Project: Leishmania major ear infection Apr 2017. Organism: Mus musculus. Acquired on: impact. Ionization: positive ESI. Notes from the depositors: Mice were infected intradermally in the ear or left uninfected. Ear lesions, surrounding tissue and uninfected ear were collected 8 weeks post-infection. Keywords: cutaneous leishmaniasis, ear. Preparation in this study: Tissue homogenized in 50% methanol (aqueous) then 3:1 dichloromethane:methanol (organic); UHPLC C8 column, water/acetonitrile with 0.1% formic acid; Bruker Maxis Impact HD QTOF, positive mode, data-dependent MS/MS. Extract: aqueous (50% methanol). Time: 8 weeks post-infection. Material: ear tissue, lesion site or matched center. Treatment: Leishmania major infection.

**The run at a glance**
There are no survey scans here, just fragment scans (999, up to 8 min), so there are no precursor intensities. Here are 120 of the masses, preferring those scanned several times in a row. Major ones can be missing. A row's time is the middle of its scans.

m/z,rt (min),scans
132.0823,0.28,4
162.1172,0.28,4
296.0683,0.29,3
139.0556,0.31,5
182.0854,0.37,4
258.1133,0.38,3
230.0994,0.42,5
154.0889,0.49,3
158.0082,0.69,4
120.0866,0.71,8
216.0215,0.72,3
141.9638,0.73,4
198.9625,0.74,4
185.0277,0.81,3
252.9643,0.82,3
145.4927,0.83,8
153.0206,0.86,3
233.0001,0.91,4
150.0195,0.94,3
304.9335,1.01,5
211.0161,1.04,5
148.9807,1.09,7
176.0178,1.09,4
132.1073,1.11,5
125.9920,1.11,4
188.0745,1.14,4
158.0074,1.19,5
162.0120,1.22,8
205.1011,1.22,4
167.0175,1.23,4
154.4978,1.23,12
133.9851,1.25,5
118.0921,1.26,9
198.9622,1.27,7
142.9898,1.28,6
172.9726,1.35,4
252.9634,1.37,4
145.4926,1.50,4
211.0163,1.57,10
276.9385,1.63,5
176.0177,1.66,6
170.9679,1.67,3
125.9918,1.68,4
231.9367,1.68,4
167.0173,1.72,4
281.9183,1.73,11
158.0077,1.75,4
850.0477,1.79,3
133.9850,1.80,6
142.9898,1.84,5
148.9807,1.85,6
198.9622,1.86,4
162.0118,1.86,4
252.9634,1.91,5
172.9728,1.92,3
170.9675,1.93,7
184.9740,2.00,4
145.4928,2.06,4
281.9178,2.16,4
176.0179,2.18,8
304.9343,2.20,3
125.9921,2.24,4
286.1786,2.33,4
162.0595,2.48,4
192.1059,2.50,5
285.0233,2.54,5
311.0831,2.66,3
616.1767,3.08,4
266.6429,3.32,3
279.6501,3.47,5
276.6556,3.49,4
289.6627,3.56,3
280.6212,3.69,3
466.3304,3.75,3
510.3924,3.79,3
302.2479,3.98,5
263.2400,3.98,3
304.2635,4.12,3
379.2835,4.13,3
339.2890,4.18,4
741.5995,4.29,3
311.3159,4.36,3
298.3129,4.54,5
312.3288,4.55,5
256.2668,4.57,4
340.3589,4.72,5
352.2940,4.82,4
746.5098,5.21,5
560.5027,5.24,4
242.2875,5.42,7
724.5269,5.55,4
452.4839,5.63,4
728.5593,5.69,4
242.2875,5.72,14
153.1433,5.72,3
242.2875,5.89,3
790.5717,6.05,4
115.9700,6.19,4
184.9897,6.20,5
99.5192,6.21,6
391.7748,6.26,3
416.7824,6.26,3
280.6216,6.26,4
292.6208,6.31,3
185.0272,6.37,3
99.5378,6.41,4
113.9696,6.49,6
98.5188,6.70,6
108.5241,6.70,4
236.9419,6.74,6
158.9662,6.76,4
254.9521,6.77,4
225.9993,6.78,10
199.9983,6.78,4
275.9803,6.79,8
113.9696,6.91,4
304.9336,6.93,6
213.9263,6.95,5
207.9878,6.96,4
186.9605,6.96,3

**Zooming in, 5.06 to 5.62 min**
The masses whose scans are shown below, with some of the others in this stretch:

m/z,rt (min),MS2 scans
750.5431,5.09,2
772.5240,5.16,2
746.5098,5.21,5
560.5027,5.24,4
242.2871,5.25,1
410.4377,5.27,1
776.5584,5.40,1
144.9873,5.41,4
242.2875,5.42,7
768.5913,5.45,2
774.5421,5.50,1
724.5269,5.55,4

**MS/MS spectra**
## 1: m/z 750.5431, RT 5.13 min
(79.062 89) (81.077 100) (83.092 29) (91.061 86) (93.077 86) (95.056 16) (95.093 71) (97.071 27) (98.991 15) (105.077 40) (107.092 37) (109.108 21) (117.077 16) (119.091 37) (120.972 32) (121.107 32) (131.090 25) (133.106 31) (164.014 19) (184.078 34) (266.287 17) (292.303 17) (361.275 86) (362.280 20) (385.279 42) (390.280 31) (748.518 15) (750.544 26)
Best ion formula, uncertain: C43H77NO7P+.

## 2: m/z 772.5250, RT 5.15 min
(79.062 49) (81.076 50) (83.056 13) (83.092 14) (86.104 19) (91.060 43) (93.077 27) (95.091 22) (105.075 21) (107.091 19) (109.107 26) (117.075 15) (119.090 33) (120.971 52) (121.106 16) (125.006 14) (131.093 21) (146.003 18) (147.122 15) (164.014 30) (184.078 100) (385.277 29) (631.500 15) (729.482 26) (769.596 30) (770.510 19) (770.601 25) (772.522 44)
Best ion formula, uncertain: C43H76NNaO7P+. Another ion of the same compound would help confirm this.

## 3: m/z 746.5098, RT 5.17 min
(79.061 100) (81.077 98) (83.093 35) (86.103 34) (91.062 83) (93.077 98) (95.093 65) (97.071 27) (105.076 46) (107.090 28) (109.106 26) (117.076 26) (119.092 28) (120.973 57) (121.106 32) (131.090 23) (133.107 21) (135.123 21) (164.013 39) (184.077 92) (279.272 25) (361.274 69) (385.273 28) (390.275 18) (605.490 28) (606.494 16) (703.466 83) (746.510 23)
Ion formula C41H74NNaO7P+; adduct and structure open. Another ion of the same compound would help confirm this.

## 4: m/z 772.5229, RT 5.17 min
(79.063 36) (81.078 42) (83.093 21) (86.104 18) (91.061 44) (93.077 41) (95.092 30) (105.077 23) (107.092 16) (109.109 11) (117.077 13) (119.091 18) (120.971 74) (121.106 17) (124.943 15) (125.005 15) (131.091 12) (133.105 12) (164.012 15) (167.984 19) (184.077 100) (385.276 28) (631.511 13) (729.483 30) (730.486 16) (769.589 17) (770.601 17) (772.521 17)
Best ion formula, uncertain: C45H75NO7P+. A better scan would help confirm this.

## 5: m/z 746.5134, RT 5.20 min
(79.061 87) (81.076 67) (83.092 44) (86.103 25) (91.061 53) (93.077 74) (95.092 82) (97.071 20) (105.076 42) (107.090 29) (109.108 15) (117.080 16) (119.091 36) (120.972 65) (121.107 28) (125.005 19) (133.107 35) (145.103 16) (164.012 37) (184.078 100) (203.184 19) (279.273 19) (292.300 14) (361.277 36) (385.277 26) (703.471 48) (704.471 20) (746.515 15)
Best ion formula, uncertain: C41H74NNaO7P+. Another ion of the same compound would help confirm this.

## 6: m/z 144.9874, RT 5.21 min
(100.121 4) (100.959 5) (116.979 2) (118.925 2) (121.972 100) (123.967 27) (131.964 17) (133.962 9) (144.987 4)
Likely inorganic or metal-containing ion.

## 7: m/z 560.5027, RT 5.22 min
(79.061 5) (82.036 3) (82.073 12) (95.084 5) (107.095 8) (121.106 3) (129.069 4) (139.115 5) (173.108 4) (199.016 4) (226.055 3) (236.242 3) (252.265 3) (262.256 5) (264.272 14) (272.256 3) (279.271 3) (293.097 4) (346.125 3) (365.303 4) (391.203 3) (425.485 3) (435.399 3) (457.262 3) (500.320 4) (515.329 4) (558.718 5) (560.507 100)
Ion formula C34H67NNaO3+; adduct and structure open. Another ion of the same compound would help confirm this.

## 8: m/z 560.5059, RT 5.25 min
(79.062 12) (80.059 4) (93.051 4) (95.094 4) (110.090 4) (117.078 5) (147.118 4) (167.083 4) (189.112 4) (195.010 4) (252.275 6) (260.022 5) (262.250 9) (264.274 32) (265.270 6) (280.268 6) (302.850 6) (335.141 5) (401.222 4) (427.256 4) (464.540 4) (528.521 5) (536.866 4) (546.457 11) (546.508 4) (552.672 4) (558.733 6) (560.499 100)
Best ion formula, uncertain: C34H67NNaO3+. Another ion of the same compound would help confirm this.

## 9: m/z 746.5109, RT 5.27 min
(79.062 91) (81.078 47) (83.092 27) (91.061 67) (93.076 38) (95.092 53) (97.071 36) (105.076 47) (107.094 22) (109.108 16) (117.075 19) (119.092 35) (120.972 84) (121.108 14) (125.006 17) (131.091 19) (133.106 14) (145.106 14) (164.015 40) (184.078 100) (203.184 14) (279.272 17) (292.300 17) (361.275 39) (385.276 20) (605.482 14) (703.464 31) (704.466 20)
Best ion formula, uncertain: C41H74NNaO7P+. Another ion of the same compound would help confirm this.

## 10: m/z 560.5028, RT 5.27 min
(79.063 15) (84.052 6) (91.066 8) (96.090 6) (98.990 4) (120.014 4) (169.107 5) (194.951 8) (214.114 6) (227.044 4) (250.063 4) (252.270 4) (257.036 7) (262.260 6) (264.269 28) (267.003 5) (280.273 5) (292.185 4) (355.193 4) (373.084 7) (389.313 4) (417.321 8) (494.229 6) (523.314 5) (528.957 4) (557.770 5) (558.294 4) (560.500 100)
Ion formula C34H67NNaO3+; adduct and structure open. Another ion of the same compound would help confirm this.

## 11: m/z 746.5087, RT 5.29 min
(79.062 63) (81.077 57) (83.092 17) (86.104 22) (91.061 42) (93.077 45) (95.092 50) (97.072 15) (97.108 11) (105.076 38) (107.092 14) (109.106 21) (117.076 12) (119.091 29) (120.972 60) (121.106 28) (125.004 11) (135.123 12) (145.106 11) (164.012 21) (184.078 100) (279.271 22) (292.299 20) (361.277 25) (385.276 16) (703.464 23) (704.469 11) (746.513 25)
Best ion formula, uncertain: C43H73NO7P+.

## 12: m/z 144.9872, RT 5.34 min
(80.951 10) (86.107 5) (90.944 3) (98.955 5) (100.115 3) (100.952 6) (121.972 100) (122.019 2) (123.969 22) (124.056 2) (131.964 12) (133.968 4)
Likely inorganic or metal-containing ion.

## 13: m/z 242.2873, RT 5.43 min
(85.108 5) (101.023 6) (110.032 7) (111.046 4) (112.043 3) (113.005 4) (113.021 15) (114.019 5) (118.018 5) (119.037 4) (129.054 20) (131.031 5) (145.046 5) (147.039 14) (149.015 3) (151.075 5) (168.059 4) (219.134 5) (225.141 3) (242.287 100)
Not annotated.

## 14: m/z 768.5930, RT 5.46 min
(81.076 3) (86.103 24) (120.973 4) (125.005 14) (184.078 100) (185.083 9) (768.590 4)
Likely the lipid PC O-36:4 (C44H82NO7P, [M+H]+).
Peak formulas, by exact mass: 184.078 C12H10NO+; 768.590 precursor

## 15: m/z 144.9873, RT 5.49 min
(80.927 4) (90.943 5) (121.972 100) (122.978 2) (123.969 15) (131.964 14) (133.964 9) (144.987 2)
Likely inorganic or metal-containing ion. A better scan would help confirm this.

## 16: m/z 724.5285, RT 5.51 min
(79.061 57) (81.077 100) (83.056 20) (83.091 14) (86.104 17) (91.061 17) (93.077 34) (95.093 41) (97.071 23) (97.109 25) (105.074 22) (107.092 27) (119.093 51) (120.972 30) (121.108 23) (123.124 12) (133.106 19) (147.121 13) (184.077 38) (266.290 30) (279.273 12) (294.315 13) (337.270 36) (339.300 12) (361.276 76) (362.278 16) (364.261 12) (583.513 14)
Best ion formula, uncertain: C41H75NO7P+.

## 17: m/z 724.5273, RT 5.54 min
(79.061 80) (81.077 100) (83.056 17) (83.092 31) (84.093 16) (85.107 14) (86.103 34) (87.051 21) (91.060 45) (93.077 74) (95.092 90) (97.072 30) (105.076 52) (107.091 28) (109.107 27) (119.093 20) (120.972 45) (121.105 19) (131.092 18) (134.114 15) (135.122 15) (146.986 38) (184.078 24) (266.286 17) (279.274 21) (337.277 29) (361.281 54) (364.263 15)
Best ion formula, uncertain: C41H75NO7P+. A better scan would help confirm this. Some main peaks are unassigned, so the spectrum may be mixed.

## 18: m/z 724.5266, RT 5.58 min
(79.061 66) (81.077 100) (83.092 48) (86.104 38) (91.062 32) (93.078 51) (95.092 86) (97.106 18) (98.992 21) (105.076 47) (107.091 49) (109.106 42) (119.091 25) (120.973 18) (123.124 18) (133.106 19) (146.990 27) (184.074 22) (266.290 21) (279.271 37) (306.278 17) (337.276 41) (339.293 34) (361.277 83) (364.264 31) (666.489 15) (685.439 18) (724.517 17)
Best ion formula, uncertain: C39H76NNaO7P+. Another ion of the same compound would help confirm this.

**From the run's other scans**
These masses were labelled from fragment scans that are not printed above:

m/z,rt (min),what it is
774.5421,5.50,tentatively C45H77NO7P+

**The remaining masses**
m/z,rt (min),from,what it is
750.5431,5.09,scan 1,tentatively C43H77NO7P+
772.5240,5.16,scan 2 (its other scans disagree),tentatively C43H76NNaO7P+
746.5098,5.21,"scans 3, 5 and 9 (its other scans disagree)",probably C41H74NNaO7P+
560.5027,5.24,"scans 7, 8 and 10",probably C34H67NNaO3+
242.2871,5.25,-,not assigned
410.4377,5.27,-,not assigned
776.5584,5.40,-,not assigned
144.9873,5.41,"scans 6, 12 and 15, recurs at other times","probably an inorganic or metal-containing ion (perhaps background, or a peak's tail)"
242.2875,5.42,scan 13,not assigned
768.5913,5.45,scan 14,"likely PC O-36:4, C44H82NO7P [M+H]+"
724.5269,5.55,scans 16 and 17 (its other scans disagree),tentatively C41H75NO7P+